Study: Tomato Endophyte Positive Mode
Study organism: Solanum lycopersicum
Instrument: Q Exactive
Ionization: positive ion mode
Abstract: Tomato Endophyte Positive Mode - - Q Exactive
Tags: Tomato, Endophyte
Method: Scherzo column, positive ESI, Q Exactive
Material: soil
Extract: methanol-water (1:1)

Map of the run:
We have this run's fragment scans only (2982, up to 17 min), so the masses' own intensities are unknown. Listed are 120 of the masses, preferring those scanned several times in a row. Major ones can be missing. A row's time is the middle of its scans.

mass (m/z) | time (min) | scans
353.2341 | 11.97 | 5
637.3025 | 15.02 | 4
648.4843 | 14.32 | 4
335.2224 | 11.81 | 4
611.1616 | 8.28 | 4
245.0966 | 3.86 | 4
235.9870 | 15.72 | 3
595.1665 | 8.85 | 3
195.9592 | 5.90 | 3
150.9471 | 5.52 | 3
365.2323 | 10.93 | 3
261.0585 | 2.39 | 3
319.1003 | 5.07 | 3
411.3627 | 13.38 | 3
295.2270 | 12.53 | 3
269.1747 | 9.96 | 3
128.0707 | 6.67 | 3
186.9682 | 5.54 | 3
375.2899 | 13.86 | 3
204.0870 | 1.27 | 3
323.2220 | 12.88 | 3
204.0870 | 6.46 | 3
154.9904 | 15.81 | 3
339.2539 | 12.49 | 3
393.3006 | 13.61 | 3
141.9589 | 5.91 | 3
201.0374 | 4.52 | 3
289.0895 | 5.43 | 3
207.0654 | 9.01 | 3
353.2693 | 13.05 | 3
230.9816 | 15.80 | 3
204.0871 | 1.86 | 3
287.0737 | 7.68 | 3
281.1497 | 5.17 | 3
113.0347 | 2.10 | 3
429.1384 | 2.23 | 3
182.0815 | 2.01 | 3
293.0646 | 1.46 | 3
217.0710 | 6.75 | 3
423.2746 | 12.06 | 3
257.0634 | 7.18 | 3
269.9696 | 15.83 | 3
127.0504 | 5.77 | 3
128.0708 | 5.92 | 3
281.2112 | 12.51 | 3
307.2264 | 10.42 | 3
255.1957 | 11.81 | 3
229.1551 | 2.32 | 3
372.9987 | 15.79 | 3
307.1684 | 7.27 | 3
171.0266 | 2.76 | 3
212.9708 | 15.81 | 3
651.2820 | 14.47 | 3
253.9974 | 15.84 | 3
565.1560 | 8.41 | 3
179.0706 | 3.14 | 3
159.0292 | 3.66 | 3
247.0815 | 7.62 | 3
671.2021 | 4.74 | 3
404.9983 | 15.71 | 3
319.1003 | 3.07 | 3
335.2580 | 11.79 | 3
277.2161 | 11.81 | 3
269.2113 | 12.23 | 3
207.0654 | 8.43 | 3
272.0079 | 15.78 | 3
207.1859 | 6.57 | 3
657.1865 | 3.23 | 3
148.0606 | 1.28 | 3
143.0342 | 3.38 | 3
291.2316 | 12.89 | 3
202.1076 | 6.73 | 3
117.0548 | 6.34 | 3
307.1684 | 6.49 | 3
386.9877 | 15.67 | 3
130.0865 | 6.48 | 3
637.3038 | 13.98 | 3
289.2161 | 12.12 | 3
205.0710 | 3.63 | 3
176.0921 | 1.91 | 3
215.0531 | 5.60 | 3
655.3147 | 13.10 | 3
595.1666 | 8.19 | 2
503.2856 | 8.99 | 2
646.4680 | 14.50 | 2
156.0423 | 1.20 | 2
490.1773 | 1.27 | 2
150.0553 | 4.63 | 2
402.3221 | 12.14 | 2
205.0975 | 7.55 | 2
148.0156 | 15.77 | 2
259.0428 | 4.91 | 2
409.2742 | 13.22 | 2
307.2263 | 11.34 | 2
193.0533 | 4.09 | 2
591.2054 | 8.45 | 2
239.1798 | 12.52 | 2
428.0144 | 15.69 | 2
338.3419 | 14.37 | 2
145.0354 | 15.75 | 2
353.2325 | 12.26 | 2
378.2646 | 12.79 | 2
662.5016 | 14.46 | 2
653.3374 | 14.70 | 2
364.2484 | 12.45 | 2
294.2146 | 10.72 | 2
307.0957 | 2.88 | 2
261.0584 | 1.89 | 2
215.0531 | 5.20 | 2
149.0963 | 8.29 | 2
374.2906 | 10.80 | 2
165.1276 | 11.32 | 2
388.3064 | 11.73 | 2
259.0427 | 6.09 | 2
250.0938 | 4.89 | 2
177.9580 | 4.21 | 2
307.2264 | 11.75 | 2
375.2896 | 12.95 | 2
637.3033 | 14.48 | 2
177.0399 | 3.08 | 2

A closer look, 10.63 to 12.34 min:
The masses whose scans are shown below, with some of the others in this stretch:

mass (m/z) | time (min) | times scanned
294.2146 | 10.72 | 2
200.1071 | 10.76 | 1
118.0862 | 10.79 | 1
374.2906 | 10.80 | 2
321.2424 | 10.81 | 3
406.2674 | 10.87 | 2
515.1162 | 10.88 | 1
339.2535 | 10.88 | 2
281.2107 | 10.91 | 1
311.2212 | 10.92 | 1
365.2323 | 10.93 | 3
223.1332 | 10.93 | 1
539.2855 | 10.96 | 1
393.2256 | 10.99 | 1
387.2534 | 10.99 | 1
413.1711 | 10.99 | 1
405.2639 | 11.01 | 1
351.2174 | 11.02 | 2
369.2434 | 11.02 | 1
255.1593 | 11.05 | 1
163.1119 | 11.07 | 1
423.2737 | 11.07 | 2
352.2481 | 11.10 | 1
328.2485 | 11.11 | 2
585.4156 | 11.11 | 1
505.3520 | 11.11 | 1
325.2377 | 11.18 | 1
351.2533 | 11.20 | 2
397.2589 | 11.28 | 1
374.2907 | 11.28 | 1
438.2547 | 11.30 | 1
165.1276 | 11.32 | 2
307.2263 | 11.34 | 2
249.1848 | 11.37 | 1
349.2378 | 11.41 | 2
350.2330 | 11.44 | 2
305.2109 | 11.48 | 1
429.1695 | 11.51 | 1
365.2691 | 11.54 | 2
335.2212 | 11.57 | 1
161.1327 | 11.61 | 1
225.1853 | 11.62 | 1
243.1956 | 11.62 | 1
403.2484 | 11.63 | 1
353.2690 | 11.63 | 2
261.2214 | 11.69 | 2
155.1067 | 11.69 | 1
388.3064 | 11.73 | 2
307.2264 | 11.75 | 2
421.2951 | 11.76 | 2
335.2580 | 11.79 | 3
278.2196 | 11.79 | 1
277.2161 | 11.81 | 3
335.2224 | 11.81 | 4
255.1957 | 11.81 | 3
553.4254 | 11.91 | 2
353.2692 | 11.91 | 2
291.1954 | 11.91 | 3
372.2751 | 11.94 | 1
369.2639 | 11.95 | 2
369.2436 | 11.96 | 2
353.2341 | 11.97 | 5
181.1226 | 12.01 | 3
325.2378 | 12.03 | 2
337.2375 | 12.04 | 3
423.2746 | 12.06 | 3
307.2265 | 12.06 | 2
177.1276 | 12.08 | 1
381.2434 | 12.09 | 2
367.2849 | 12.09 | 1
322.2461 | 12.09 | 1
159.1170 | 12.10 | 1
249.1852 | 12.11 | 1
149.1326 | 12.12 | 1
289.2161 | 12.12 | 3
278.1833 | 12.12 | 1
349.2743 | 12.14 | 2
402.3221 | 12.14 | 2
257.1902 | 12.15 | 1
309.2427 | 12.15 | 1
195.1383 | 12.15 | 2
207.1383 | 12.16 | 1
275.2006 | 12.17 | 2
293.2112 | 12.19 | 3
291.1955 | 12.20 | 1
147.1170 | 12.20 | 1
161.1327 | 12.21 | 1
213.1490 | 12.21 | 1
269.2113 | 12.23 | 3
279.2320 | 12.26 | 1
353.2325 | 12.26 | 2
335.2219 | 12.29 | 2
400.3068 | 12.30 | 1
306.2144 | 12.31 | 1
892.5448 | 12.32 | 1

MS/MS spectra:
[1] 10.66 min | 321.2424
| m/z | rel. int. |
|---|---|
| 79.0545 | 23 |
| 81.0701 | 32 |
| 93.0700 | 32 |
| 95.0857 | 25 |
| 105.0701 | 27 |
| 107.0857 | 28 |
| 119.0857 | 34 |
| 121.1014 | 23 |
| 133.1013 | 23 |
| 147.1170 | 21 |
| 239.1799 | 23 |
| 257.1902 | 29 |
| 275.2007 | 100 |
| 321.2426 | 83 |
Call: A weak lead: FA 18:4;O ethyl ester, C20H32O3, [M+H]+. Confidence 0.68.
Peak assignments:
- 79.0545 C6H7+
- 81.0701 C6H9+
- 93.0700 C7H9+
- 95.0857 C7H11+
- 105.0701 C8H9+
- 107.0857 C8H11+
- 119.0857 C9H11+
- 121.1014 C9H13+
- 133.1013 C10H13+
- 147.1170 C11H15+
- 239.1799 C18H23+
- 257.1902 C18H25O+
- 275.2007 C18H27O2+ (C2H6O lost)
- 321.2426 C20H33O3+ precursor

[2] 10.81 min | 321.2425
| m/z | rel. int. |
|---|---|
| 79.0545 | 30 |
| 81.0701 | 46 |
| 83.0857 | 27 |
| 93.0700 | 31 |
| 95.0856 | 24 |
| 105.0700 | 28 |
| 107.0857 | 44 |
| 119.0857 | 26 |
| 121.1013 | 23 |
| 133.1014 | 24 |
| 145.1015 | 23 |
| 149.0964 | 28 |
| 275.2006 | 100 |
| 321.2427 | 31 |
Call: A weak lead: FA 18:4;O ethyl ester, C20H32O3, [M+H]+. Confidence 0.69.
Peak assignments:
- 79.0545 C6H7+
- 81.0701 C6H9+
- 83.0857 C6H11+
- 93.0700 C7H9+
- 95.0856 C7H11+
- 105.0700 C8H9+
- 107.0857 C8H11+
- 119.0857 C9H11+
- 121.1013 C9H13+
- 133.1014 C10H13+
- 145.1015 C11H13+
- 149.0964 C10H13O+
- 275.2006 C18H27O2+ (C2H6O lost)
- 321.2427 C20H33O3+ precursor

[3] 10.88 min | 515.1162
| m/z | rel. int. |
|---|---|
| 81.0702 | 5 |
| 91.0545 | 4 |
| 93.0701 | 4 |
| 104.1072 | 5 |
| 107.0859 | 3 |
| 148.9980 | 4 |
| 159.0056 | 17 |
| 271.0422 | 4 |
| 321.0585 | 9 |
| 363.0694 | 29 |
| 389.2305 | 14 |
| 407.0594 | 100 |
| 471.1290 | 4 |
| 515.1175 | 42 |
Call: C23H24NaO12+; most likely C23H24O12 as [M+Na]+. No structure assigned. Confidence 0.90.
Peak assignments:
- 81.0702 C6H9+
- 159.0056 C7H4NaO3+
- 271.0422 C9H12NaO8+
- 321.0585 C13H14NaO8+
- 363.0694 C15H16NaO9+
- 407.0594 C16H16NaO11+
- 471.1290 C22H24NaO10+ (CO2 lost)
- 515.1175 C23H24NaO12+ precursor

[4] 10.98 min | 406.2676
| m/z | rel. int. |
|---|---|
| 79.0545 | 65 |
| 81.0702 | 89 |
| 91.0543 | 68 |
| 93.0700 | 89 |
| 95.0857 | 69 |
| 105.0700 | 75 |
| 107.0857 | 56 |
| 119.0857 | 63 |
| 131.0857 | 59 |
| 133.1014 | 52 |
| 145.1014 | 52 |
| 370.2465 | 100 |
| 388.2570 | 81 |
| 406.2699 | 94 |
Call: The ion is C24H37O5+. The selected precursor is its M+1 isotope peak. Confidence 0.97.

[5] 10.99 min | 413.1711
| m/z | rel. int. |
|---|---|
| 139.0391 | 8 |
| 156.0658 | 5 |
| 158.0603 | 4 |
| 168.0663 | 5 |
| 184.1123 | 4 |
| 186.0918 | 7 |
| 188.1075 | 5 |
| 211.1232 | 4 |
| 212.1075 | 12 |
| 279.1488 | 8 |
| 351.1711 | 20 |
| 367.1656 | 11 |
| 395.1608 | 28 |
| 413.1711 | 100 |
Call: C22H25N2O6+; most likely C22H24N2O6 as [M+H]+. No structure assigned. Confidence 0.84.
Peak assignments:
- 139.0391 C7H7O3+
- 156.0658 C7H10NO3+
- 158.0603 C10H8NO+
- 168.0663 C8H10NO3+
- 184.1123 C13H14N+
- 186.0918 C12H12NO+
- 188.1075 C12H14NO+
- 211.1232 C14H15N2+
- 212.1075 C14H14NO+
- 279.1488 C18H19N2O+
- 351.1711 C21H23N2O3+ (CH2O3 lost)
- 367.1656 C21H23N2O4+ (CH2O2 lost)
- 395.1608 C22H23N2O5+ (H2O lost)
- 413.1711 C22H25N2O6+ precursor

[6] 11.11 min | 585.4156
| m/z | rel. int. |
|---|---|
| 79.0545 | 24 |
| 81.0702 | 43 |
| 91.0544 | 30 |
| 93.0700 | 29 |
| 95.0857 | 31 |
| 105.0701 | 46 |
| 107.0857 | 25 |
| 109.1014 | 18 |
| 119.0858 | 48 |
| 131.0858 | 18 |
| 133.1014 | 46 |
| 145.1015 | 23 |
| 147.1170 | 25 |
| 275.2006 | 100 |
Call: The ion is C36H57O6+. Confidence 0.94.
Peak assignments:
- 79.0545 C6H7+
- 81.0702 C6H9+
- 91.0544 C7H7+
- 93.0700 C7H9+
- 95.0857 C7H11+
- 105.0701 C8H9+
- 107.0857 C8H11+
- 109.1014 C8H13+
- 119.0858 C9H11+
- 131.0858 C10H11+
- 133.1014 C10H13+
- 145.1015 C11H13+
- 147.1170 C11H15+
- 275.2006 C18H27O2+

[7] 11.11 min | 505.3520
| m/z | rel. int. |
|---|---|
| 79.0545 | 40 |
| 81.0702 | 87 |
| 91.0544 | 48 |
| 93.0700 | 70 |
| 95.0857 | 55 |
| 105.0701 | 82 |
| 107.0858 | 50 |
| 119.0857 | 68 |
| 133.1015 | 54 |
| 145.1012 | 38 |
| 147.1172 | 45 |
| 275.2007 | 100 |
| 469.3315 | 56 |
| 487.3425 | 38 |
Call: The ion is C30H49O6+. Confidence 0.99.
Peak assignments:
- 79.0545 C6H7+
- 81.0702 C6H9+
- 91.0544 C7H7+
- 93.0700 C7H9+
- 95.0857 C7H11+
- 105.0701 C8H9+
- 107.0858 C8H11+
- 119.0857 C9H11+
- 133.1015 C10H13+
- 145.1012 C11H13+
- 147.1172 C11H15+
- 275.2007 C18H27O2+
- 469.3315 C30H45O4+ (2 H2O lost)
- 487.3425 C30H47O5+ (H2O lost)

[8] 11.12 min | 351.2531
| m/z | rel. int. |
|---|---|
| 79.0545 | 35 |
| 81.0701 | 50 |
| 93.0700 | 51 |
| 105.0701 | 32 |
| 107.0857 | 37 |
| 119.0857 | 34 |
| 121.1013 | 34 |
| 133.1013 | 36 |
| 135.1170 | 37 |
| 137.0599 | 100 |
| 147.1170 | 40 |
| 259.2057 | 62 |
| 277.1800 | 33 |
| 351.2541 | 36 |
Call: A weak lead: MG 18:4, C21H34O4, [M+H]+. Confidence 0.53.
Peak assignments:
- 79.0545 C6H7+
- 81.0701 C6H9+
- 93.0700 C7H9+
- 105.0701 C8H9+
- 107.0857 C8H11+
- 119.0857 C9H11+
- 121.1013 C9H13+
- 133.1013 C10H13+
- 135.1170 C10H15+
- 137.0599 C8H9O2+
- 147.1170 C11H15+
- 259.2057 C18H27O+ (C3H8O3 lost)
- 277.1800 C17H25O3+ (C4H10O lost)
- 351.2541 C21H35O4+ precursor

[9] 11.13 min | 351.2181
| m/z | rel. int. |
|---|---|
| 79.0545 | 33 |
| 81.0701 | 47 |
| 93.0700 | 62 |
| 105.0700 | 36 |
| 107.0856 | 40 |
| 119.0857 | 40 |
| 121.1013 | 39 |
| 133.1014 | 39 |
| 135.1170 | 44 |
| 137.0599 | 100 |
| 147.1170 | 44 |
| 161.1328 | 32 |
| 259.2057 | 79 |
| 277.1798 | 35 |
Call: The ion is C20H31O5+. This scan alone may not settle the call. Confidence 0.90.
Peak assignments:
- 79.0545 C6H7+
- 81.0701 C6H9+
- 93.0700 C7H9+
- 105.0700 C8H9+
- 107.0856 C8H11+
- 119.0857 C9H11+
- 121.1013 C9H13+
- 133.1014 C10H13+
- 135.1170 C10H15+
- 137.0599 C8H9O2+
- 147.1170 C11H15+
- 161.1328 C12H17+
- 259.2057 C18H27O+ (C2H4O4 lost)
- 277.1798 C17H25O3+ (C3H6O2 lost)

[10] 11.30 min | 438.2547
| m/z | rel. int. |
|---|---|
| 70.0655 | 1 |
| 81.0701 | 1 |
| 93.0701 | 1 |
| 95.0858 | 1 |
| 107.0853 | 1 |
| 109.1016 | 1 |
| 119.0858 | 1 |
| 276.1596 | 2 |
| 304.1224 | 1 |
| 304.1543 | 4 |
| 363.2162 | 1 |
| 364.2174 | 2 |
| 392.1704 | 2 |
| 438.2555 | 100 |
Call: Low-mass fragments fit 119.0858 C9H11+, 109.1016 C8H13+, 107.0853 C8H11+, 95.0858 C7H11+, 93.0701 C7H9+, 81.0701 C6H9+, 70.0655 C4H8N+. No confident formula. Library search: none.

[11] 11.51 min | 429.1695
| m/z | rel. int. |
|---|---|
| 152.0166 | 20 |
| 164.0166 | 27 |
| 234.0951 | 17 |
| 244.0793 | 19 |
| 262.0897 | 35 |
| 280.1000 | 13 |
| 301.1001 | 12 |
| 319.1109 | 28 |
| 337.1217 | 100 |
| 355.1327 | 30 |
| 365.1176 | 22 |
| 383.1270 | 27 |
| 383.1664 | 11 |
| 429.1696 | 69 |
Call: Precursor loses C2H6O to 383.1270. Formula candidates: C19H29N2O7S+, score 0.67. If right, neutral C19H28N2O7S, [M+H]+. If C19H29N2O7S+: assigned ions: 383.1270 C17H23N2O6S+, 365.1176 C17H21N2O5S+, 355.1327 C16H23N2O5S+, 337.1217 C16H21N2O4S+, 319.1109 C16H19N2O3S+, 301.1001 C16H17N2O2S+, 280.1000 C14H18NO3S+, 262.0897 C14H16NO2S+, 234.0951 C13H16NOS+, 164.0166 C8H6NOS+, 152.0166 C7H6NOS+. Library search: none.

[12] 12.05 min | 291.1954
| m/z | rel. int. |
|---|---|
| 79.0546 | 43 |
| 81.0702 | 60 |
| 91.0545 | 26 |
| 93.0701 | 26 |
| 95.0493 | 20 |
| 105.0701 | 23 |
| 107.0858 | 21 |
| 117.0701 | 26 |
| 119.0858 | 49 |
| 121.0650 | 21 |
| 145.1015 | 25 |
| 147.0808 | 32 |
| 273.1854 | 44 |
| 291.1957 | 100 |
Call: Level 3: related to the [M+H]+ ion of Rupestonic acid, C=C(C(=O)O)C1CCC(C)C2CC(=O)C(C)=C2C1, with +C3H6 (+42.0470 Da). (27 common, 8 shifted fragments) Ion C18H27O3+, neutral C18H26O3. Treat the relationship as a lead only.
Peak assignments:
- 79.0546 C6H7+
- 81.0702 C6H9+
- 91.0545 C7H7+
- 93.0701 C7H9+
- 95.0493 C6H7O+
- 105.0701 C8H9+
- 107.0858 C8H11+
- 117.0701 C9H9+
- 119.0858 C9H11+
- 121.0650 C8H9O+
- 145.1015 C11H13+
- 147.0808 C10H11O+
- 273.1854 C18H25O2+ (H2O lost)
- 291.1957 C18H27O3+ precursor

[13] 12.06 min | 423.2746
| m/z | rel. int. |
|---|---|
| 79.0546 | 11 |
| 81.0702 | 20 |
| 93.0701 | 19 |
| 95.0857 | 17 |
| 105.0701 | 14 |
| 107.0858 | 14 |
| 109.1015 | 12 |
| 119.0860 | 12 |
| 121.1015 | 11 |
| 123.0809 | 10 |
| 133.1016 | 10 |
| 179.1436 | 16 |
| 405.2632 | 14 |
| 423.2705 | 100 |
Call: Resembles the [M+H]+ spectrum of Muronic acid (C=C1C(=O)OC(CCCCCCCCCCCCCC(C)=O)C1C(=O)O, m/z 367.2479); the precursor differs by +C3H4O. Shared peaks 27, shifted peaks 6. So [M+H]+ of C24H38O6. The link is tentative.
Peak assignments:
- 79.0546 C6H7+
- 81.0702 C6H9+
- 93.0701 C7H9+
- 95.0857 C7H11+
- 105.0701 C8H9+
- 107.0858 C8H11+
- 109.1015 C8H13+
- 119.0860 C9H11+
- 121.1015 C9H13+
- 123.0809 C8H11O+
- 133.1016 C10H13+
- 179.1436 C12H19O+
- 405.2632 C24H37O5+ (H2O lost)
- 423.2705 C24H39O6+ precursor

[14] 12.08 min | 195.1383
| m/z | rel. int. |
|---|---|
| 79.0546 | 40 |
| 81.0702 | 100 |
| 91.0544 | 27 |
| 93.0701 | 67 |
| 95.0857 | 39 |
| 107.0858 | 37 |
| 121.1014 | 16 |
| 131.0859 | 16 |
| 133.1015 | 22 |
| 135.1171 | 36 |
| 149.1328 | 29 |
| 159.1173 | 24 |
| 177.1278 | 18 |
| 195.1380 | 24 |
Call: The ion is C12H19O2+. Possibly formed in the source. Confidence 1.00.
Peak assignments:
- 79.0546 C6H7+
- 81.0702 C6H9+
- 91.0544 C7H7+
- 93.0701 C7H9+
- 95.0857 C7H11+
- 107.0858 C8H11+ (C4H8O2 lost)
- 121.1014 C9H13+ (C3H6O2 lost)
- 131.0859 C10H11+
- 133.1015 C10H13+ (C2H6O2 lost)
- 135.1171 C10H15+ (C2H4O2 lost)
- 149.1328 C11H17+ (CH2O2 lost)
- 159.1173 C12H15+ (2 H2O lost)
- 177.1278 C12H17O+ (H2O lost)
- 195.1380 C12H19O2+ precursor

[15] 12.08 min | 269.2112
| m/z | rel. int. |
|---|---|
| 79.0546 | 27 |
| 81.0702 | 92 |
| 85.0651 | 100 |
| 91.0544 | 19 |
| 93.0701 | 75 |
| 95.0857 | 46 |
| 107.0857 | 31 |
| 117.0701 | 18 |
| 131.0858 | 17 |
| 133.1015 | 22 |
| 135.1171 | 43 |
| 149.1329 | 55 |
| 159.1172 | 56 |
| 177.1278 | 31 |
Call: Best ion formula, uncertain: C16H29O3+. Confidence 0.86.
Peak assignments:
- 79.0546 C6H7+
- 81.0702 C6H9+
- 85.0651 C5H9O+
- 91.0544 C7H7+
- 93.0701 C7H9+
- 95.0857 C7H11+
- 107.0857 C8H11+
- 117.0701 C9H9+
- 131.0858 C10H11+
- 133.1015 C10H13+
- 135.1171 C10H15+
- 149.1329 C11H17+

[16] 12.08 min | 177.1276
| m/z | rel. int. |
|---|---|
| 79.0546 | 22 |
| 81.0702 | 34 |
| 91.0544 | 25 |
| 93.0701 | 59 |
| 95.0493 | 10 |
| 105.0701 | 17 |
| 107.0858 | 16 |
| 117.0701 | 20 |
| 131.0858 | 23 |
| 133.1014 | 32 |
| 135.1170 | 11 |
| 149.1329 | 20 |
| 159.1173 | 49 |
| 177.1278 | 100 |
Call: The ion is C12H17O+. Confidence 1.00.
Peak assignments:
- 79.0546 C6H7+ (C6H10O lost)
- 81.0702 C6H9+ (C6H8O lost)
- 91.0544 C7H7+ (C5H10O lost)
- 93.0701 C7H9+ (C5H8O lost)
- 95.0493 C6H7O+ (C6H10 lost)
- 105.0701 C8H9+ (C4H8O lost)
- 107.0858 C8H11+ (C4H6O lost)
- 117.0701 C9H9+ (C3H8O lost)
- 131.0858 C10H11+ (C2H6O lost)
- 133.1014 C10H13+ (C2H4O lost)
- 135.1170 C10H15+ (C2H2O lost)
- 149.1329 C11H17+ (CO lost)
- 159.1173 C12H15+ (H2O lost)
- 177.1278 C12H17O+ precursor

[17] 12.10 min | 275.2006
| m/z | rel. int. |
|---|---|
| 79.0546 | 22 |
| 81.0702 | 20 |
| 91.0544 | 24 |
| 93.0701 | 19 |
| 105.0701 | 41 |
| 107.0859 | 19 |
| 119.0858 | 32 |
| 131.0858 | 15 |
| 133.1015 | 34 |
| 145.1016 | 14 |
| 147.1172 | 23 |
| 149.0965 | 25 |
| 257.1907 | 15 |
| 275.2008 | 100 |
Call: The ion is C18H27O2+. Confidence 1.00.
Peak assignments:
- 79.0546 C6H7+
- 81.0702 C6H9+
- 91.0544 C7H7+
- 93.0701 C7H9+
- 105.0701 C8H9+
- 107.0859 C8H11+
- 119.0858 C9H11+
- 131.0858 C10H11+
- 133.1015 C10H13+
- 145.1016 C11H13+
- 147.1172 C11H15+
- 149.0965 C10H13O+
- 257.1907 C18H25O+ (H2O lost)
- 275.2008 C18H27O2+ precursor

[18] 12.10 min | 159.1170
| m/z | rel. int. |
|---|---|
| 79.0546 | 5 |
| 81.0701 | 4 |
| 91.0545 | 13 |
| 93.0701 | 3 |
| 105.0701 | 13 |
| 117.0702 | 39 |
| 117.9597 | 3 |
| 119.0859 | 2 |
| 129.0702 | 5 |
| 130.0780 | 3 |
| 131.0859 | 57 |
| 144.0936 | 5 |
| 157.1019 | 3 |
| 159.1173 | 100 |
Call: The ion is C12H15+. Confidence 1.00.
Peak assignments:
- 79.0546 C6H7+ (C6H8 lost)
- 81.0701 C6H9+ (C6H6 lost)
- 91.0545 C7H7+ (C5H8 lost)
- 93.0701 C7H9+ (C5H6 lost)
- 105.0701 C8H9+ (C4H6 lost)
- 117.0702 C9H9+ (C3H6 lost)
- 129.0702 C10H9+ (C2H6 lost)
- 131.0859 C10H11+ (C2H4 lost)
- 159.1173 C12H15+ precursor

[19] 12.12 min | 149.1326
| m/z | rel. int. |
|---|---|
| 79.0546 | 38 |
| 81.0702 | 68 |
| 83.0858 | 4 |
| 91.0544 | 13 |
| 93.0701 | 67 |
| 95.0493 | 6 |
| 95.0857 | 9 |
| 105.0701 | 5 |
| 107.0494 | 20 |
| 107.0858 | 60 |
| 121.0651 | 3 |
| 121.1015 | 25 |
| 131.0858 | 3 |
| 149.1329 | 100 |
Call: The ion is C11H17+. Confidence 1.00.
Peak assignments:
- 79.0546 C6H7+ (C5H10 lost)
- 81.0702 C6H9+ (C5H8 lost)
- 83.0858 C6H11+ (C5H6 lost)
- 91.0544 C7H7+ (C4H10 lost)
- 93.0701 C7H9+ (C4H8 lost)
- 95.0857 C7H11+ (C4H6 lost)
- 105.0701 C8H9+ (C3H8 lost)
- 107.0858 C8H11+ (C3H6 lost)
- 121.1015 C9H13+ (C2H4 lost)
- 149.1329 C11H17+ precursor

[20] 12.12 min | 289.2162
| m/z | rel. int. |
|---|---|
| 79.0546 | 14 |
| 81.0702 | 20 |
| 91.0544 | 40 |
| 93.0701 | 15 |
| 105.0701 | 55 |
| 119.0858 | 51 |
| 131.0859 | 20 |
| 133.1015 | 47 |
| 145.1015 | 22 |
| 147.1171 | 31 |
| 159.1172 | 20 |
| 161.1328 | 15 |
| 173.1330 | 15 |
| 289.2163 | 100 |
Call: The ion is C19H29O2+. Confidence 1.00.
Peak assignments:
- 79.0546 C6H7+
- 81.0702 C6H9+
- 91.0544 C7H7+
- 93.0701 C7H9+
- 105.0701 C8H9+
- 119.0858 C9H11+
- 131.0859 C10H11+
- 133.1015 C10H13+
- 145.1015 C11H13+
- 147.1171 C11H15+
- 159.1172 C12H15+
- 161.1328 C12H17+
- 173.1330 C13H17+
- 289.2163 C19H29O2+ precursor

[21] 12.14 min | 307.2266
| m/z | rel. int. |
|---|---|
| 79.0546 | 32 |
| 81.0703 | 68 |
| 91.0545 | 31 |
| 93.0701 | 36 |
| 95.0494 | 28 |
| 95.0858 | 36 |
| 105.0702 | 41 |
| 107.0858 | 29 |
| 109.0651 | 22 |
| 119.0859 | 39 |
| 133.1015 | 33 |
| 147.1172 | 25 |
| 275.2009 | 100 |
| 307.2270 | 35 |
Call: The ion is C19H31O3+. Confidence 1.00.
Peak assignments:
- 79.0546 C6H7+
- 81.0703 C6H9+
- 91.0545 C7H7+
- 93.0701 C7H9+
- 95.0494 C6H7O+
- 95.0858 C7H11+
- 105.0702 C8H9+
- 107.0858 C8H11+
- 109.0651 C7H9O+
- 119.0859 C9H11+
- 133.1015 C10H13+
- 147.1172 C11H15+
- 275.2009 C18H27O2+ (CH4O lost)
- 307.2270 C19H31O3+ precursor

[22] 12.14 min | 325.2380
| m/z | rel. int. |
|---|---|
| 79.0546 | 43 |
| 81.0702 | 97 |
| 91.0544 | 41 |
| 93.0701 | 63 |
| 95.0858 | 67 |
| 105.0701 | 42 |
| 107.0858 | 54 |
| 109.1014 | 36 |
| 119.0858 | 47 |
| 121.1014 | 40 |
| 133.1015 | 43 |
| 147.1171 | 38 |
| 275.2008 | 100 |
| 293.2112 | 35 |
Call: The ion is C19H33O4+. Confidence 1.00.
Peak assignments:
- 79.0546 C6H7+
- 81.0702 C6H9+
- 91.0544 C7H7+
- 93.0701 C7H9+
- 95.0858 C7H11+
- 105.0701 C8H9+
- 107.0858 C8H11+
- 109.1014 C8H13+
- 119.0858 C9H11+
- 121.1014 C9H13+
- 133.1015 C10H13+
- 147.1171 C11H15+
- 275.2008 C18H27O2+
- 293.2112 C18H29O3+ (CH4O lost)

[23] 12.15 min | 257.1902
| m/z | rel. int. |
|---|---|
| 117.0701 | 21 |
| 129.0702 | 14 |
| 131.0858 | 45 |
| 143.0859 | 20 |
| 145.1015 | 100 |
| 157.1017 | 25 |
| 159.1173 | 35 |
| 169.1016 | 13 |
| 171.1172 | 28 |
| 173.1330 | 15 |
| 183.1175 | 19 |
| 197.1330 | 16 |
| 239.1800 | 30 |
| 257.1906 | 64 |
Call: The ion is C18H25O+. Confidence 1.00.
Peak assignments:
- 117.0701 C9H9+
- 129.0702 C10H9+
- 131.0858 C10H11+
- 143.0859 C11H11+
- 145.1015 C11H13+
- 157.1017 C12H13+
- 159.1173 C12H15+ (C6H10O lost)
- 169.1016 C13H13+ (C5H12O lost)
- 171.1172 C13H15+ (C5H10O lost)
- 173.1330 C13H17+ (C5H8O lost)
- 183.1175 C14H15+ (C4H10O lost)
- 197.1330 C15H17+ (C3H8O lost)
- 239.1800 C18H23+ (H2O lost)
- 257.1906 C18H25O+ precursor

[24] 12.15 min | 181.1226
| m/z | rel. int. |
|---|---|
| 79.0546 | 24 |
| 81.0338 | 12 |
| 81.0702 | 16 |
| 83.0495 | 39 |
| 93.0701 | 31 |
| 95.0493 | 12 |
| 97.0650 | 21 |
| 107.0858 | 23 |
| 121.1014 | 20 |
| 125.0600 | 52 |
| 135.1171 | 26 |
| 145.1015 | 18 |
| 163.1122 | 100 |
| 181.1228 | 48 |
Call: The ion is C11H17O2+. Confidence 1.00.
Peak assignments:
- 79.0546 C6H7+
- 81.0338 C5H5O+
- 81.0702 C6H9+
- 83.0495 C5H7O+ (C6H10O lost)
- 93.0701 C7H9+ (C4H8O2 lost)
- 95.0493 C6H7O+ (C5H10O lost)
- 97.0650 C6H9O+ (C5H8O lost)
- 107.0858 C8H11+ (C3H6O2 lost)
- 121.1014 C9H13+ (C2H4O2 lost)
- 125.0600 C7H9O2+ (C4H8 lost)
- 135.1171 C10H15+ (CH2O2 lost)
- 145.1015 C11H13+ (2 H2O lost)
- 163.1122 C11H15O+ (H2O lost)
- 181.1228 C11H17O2+ precursor

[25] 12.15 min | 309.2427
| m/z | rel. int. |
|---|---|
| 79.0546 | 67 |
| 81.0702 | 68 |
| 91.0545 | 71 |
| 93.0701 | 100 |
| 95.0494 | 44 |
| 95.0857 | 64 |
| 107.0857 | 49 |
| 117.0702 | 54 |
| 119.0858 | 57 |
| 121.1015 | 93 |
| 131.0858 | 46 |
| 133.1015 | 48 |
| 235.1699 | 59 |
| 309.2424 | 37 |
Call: The ion is C19H33O3+. Confidence 1.00.
Peak assignments:
- 79.0546 C6H7+
- 81.0702 C6H9+
- 91.0545 C7H7+
- 93.0701 C7H9+
- 95.0494 C6H7O+
- 95.0857 C7H11+
- 107.0857 C8H11+
- 117.0702 C9H9+
- 119.0858 C9H11+
- 121.1015 C9H13+
- 131.0858 C10H11+
- 133.1015 C10H13+
- 235.1699 C15H23O2+ (C4H10O lost)
- 309.2424 C19H33O3+ precursor

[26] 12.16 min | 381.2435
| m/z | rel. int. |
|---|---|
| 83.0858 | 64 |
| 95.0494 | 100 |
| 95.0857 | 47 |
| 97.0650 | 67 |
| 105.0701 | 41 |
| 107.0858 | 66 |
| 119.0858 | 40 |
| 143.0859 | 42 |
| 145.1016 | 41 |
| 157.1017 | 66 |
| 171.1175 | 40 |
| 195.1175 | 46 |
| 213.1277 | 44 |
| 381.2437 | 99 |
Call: The ion is C25H33O3+. Confidence 0.98.
Peak assignments:
- 83.0858 C6H11+
- 95.0494 C6H7O+
- 95.0857 C7H11+
- 97.0650 C6H9O+
- 105.0701 C8H9+
- 107.0858 C8H11+
- 119.0858 C9H11+
- 143.0859 C11H11+
- 145.1016 C11H13+
- 157.1017 C12H13+
- 171.1175 C13H15+
- 195.1175 C15H15+
- 213.1277 C15H17O+
- 381.2437 C25H33O3+ precursor

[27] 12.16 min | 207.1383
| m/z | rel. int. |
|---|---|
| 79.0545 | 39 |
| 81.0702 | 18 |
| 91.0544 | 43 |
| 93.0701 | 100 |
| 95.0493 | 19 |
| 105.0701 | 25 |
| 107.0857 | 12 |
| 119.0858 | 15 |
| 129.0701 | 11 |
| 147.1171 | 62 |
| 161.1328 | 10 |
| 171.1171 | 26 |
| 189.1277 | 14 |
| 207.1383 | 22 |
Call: The ion is C13H19O2+. Confidence 1.00.
Peak assignments:
- 79.0545 C6H7+
- 81.0702 C6H9+
- 91.0544 C7H7+
- 93.0701 C7H9+
- 95.0493 C6H7O+
- 105.0701 C8H9+
- 107.0857 C8H11+
- 119.0858 C9H11+ (C4H8O2 lost)
- 129.0701 C10H9+
- 147.1171 C11H15+ (C2H4O2 lost)
- 161.1328 C12H17+ (CH2O2 lost)
- 171.1171 C13H15+ (2 H2O lost)
- 189.1277 C13H17O+ (H2O lost)
- 207.1383 C13H19O2+ precursor

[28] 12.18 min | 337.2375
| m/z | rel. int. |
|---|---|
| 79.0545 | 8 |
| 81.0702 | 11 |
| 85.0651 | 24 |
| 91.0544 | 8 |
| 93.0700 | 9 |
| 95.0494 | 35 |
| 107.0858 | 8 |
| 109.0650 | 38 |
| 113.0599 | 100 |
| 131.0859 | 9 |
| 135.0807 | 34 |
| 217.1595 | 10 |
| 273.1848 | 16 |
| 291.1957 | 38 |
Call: The ion is C20H33O4+. Confidence 0.99.
Peak assignments:
- 79.0545 C6H7+
- 81.0702 C6H9+
- 85.0651 C5H9O+
- 91.0544 C7H7+
- 93.0700 C7H9+
- 95.0494 C6H7O+
- 107.0858 C8H11+
- 109.0650 C7H9O+
- 113.0599 C6H9O2+
- 131.0859 C10H11+
- 135.0807 C9H11O+
- 217.1595 C15H21O+
- 273.1848 C18H25O2+
- 291.1957 C18H27O3+ (C2H6O lost)

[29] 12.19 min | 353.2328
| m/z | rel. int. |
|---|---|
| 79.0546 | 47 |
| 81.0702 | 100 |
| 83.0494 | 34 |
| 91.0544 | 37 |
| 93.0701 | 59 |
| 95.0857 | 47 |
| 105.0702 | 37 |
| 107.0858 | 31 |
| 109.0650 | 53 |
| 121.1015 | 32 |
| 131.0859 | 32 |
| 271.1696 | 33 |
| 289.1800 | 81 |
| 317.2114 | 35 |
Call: The ion is C20H33O5+. Confidence 1.00.
Peak assignments:
- 79.0546 C6H7+
- 81.0702 C6H9+
- 83.0494 C5H7O+
- 91.0544 C7H7+
- 93.0701 C7H9+
- 95.0857 C7H11+
- 105.0702 C8H9+
- 107.0858 C8H11+
- 109.0650 C7H9O+
- 121.1015 C9H13+
- 131.0859 C10H11+
- 271.1696 C18H23O2+
- 289.1800 C18H25O3+
- 317.2114 C20H29O3+ (2 H2O lost)

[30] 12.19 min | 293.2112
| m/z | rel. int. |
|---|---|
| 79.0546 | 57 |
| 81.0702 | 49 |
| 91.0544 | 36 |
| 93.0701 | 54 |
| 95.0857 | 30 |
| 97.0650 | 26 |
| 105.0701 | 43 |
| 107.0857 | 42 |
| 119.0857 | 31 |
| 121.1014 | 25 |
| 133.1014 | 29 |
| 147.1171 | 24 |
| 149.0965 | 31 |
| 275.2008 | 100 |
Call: The ion is C18H29O3+. Confidence 1.00.
Peak assignments:
- 79.0546 C6H7+
- 81.0702 C6H9+
- 91.0544 C7H7+
- 93.0701 C7H9+
- 95.0857 C7H11+
- 97.0650 C6H9O+
- 105.0701 C8H9+
- 107.0857 C8H11+
- 119.0857 C9H11+
- 121.1014 C9H13+
- 133.1014 C10H13+
- 147.1171 C11H15+
- 149.0965 C10H13O+
- 275.2008 C18H27O2+ (H2O lost)

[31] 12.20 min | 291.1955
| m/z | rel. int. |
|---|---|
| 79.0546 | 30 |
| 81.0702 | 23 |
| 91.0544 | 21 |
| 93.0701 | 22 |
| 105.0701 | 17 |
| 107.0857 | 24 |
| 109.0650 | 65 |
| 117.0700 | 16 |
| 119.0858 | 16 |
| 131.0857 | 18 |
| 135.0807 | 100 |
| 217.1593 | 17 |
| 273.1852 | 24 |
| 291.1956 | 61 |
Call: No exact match. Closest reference: Rupestonic acid, C=C(C(=O)O)C1CCC(C)C2CC(=O)C(C)=C2C1 ([M+H]+ 249.1485), shifted by +42.0470 (+C3H6). 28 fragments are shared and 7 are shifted. Likely C18H26O3, observed as [M+H]+. The formula is firmer than the structure.
Peak assignments:
- 79.0546 C6H7+
- 81.0702 C6H9+
- 91.0544 C7H7+
- 93.0701 C7H9+
- 105.0701 C8H9+
- 107.0857 C8H11+
- 109.0650 C7H9O+
- 117.0700 C9H9+
- 119.0858 C9H11+
- 131.0857 C10H11+
- 135.0807 C9H11O+
- 273.1852 C18H25O2+ (H2O lost)
- 291.1956 C18H27O3+ precursor

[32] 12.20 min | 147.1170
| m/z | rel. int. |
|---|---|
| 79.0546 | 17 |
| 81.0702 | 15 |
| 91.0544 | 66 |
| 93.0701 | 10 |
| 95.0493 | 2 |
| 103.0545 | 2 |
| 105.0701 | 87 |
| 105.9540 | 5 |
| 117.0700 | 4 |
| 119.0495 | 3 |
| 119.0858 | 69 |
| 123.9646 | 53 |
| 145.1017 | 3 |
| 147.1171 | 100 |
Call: The ion is C11H15+. Confidence 1.00.
Peak assignments:
- 79.0546 C6H7+ (C5H8 lost)
- 81.0702 C6H9+ (C5H6 lost)
- 91.0544 C7H7+ (C4H8 lost)
- 93.0701 C7H9+ (C4H6 lost)
- 105.0701 C8H9+ (C3H6 lost)
- 117.0700 C9H9+ (C2H6 lost)
- 119.0858 C9H11+ (C2H4 lost)
- 147.1171 C11H15+ precursor

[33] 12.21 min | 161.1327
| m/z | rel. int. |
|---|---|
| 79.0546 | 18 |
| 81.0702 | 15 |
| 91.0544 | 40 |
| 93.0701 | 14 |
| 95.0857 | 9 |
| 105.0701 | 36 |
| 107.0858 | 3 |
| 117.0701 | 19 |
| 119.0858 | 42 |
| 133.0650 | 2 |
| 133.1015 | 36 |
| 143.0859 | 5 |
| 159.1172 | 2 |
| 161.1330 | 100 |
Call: The ion is C12H17+. Confidence 0.99.
Peak assignments:
- 79.0546 C6H7+ (C6H10 lost)
- 81.0702 C6H9+ (C6H8 lost)
- 91.0544 C7H7+ (C5H10 lost)
- 93.0701 C7H9+ (C5H8 lost)
- 95.0857 C7H11+ (C5H6 lost)
- 105.0701 C8H9+ (C4H8 lost)
- 107.0858 C8H11+ (C4H6 lost)
- 117.0701 C9H9+ (C3H8 lost)
- 119.0858 C9H11+ (C3H6 lost)
- 133.1015 C10H13+ (C2H4 lost)
- 161.1330 C12H17+ precursor

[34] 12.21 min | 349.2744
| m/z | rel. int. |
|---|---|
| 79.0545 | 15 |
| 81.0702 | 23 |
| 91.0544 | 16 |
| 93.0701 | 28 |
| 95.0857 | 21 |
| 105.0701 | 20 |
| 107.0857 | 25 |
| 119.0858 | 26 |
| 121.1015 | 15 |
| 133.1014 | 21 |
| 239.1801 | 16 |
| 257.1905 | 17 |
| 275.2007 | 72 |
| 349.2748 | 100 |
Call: Best ion formula, uncertain: C22H37O3+. Confidence 0.72.
Peak assignments:
- 79.0545 C6H7+
- 81.0702 C6H9+
- 91.0544 C7H7+
- 93.0701 C7H9+
- 95.0857 C7H11+
- 105.0701 C8H9+
- 107.0857 C8H11+
- 119.0858 C9H11+
- 121.1015 C9H13+
- 133.1014 C10H13+
- 275.2007 C18H27O2+ (C4H10O lost)
- 349.2748 C22H37O3+ precursor

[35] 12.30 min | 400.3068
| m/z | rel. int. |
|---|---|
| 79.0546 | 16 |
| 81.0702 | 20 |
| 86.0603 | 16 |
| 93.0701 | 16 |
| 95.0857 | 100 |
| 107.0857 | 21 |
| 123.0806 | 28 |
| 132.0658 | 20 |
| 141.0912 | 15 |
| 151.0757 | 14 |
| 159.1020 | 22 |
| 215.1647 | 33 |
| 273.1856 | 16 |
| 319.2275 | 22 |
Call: Best ion formula, uncertain: C22H42NO5+. Confidence 0.76.
Peak assignments:
- 79.0546 C6H7+
- 81.0702 C6H9+
- 93.0701 C7H9+
- 95.0857 C7H11+
- 107.0857 C8H11+
- 123.0806 C8H11O+
- 141.0912 C8H13O2+
- 151.0757 C9H11O2+
- 159.1020 C8H15O3+
- 215.1647 C12H23O3+
- 319.2275 C20H31O3+

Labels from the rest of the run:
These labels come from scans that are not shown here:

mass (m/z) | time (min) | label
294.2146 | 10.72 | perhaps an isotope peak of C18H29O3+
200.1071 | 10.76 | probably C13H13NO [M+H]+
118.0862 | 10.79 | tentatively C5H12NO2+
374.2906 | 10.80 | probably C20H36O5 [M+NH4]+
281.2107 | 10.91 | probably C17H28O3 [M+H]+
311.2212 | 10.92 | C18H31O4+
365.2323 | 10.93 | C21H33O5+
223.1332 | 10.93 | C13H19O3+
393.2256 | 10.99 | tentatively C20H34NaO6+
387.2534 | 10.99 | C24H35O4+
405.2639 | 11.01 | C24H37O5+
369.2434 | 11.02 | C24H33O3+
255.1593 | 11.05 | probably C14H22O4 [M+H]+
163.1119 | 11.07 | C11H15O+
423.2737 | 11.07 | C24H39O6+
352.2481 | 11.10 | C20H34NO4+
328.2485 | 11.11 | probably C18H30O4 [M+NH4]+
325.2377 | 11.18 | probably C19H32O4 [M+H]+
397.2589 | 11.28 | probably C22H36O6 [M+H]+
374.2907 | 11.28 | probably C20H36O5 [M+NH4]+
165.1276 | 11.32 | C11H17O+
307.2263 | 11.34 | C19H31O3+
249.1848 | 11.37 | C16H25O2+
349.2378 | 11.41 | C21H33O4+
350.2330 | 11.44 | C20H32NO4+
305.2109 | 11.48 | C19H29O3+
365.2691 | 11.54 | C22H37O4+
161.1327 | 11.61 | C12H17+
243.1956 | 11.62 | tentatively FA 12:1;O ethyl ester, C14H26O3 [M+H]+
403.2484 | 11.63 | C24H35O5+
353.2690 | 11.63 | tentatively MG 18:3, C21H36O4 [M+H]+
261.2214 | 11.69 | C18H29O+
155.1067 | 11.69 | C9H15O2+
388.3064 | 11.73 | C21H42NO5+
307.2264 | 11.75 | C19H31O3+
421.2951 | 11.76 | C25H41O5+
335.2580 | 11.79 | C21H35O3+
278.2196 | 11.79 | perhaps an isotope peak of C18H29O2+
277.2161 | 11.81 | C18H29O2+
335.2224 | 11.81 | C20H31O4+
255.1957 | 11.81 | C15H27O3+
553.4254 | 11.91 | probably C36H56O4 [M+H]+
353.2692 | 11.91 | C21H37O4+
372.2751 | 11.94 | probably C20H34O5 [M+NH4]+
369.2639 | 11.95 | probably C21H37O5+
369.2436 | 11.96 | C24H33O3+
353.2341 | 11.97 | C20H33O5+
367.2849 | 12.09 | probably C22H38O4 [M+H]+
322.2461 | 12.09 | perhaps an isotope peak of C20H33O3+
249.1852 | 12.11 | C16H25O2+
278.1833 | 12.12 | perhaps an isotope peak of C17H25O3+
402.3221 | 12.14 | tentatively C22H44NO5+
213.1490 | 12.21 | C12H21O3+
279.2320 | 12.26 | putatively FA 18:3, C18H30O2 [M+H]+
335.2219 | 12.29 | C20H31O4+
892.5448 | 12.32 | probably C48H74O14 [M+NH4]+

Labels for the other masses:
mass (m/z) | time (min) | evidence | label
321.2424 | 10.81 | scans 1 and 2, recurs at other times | tentatively FA 18:4;O ethyl ester, C20H32O3 [M+H]+ (perhaps background, or a peak's tail)
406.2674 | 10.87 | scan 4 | perhaps an isotope peak of C24H37O5+
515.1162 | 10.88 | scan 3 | probably C23H24O12 [M+Na]+
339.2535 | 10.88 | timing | probably [M+H-H2O]+ of the molecule that gives 374.2906 (C20H36O5)
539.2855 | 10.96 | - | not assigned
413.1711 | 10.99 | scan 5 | probably C22H24N2O6 [M+H]+
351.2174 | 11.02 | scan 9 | probably C20H31O5+
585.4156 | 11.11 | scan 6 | C36H57O6+
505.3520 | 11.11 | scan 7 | C30H49O6+
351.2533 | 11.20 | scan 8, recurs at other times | tentatively MG 18:4, C21H34O4 [M+H]+ (perhaps background, or a peak's tail)
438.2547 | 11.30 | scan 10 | not assigned
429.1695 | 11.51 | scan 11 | not assigned
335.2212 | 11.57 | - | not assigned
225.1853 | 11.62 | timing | probably [M+H-H2O]+ of the molecule that gives 243.1956 (tentatively FA 12:1;O ethyl ester)
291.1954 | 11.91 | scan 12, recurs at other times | probably C18H26O3 [M+H]+ (perhaps background, or a peak's tail)
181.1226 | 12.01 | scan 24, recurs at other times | C11H17O2+ (perhaps background, or a peak's tail)
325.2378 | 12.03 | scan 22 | C19H33O4+
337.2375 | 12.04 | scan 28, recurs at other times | C20H33O4+ (perhaps background, or a peak's tail)
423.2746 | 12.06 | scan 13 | probably C24H38O6 [M+H]+
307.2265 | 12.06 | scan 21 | C19H31O3+
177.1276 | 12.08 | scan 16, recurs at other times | C12H17O+ (perhaps background, or a peak's tail)
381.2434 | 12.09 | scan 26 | C25H33O3+
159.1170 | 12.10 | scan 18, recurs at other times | C12H15+ (perhaps background, or a peak's tail)
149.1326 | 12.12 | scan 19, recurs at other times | C11H17+ (perhaps background, or a peak's tail)
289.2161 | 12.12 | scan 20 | C19H29O2+
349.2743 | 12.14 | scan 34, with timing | probably [M+H-H2O]+ of the molecule that gives 367.2849 (C22H38O4)
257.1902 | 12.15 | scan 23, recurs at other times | C18H25O+ (perhaps background, or a peak's tail)
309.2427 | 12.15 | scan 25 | C19H33O3+
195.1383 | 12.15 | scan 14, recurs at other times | C12H19O2+ (perhaps background, or a peak's tail)
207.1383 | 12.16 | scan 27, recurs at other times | C13H19O2+ (perhaps background, or a peak's tail)
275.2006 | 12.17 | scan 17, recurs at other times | C18H27O2+ (perhaps background, or a peak's tail)
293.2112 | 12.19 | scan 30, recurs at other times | C18H29O3+ (perhaps background, or a peak's tail)
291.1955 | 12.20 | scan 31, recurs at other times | probably C18H26O3 [M+H]+ (perhaps background, or a peak's tail)
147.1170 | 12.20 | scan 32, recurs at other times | C11H15+ (perhaps background, or a peak's tail)
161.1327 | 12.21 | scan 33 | C12H17+
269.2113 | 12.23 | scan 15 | tentatively C16H29O3+
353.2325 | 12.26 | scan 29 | C20H33O5+
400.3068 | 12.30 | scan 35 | tentatively C22H42NO5+
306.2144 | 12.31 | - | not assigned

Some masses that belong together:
- At 10.80 min, 2 masses probably come from one molecule, C20H36O5: 374.2906 [M+NH4]+ and 339.2535 [M+H-H2O]+.
- At 11.62 min, 2 masses probably come from one molecule, tentatively FA 12:1;O ethyl ester (C14H26O3): 243.1956 [M+H]+ and 225.1853 [M+H-H2O]+.
- At 12.09 min, 2 masses probably come from one molecule, C22H38O4: 367.2849 [M+H]+ and 349.2743 [M+H-H2O]+.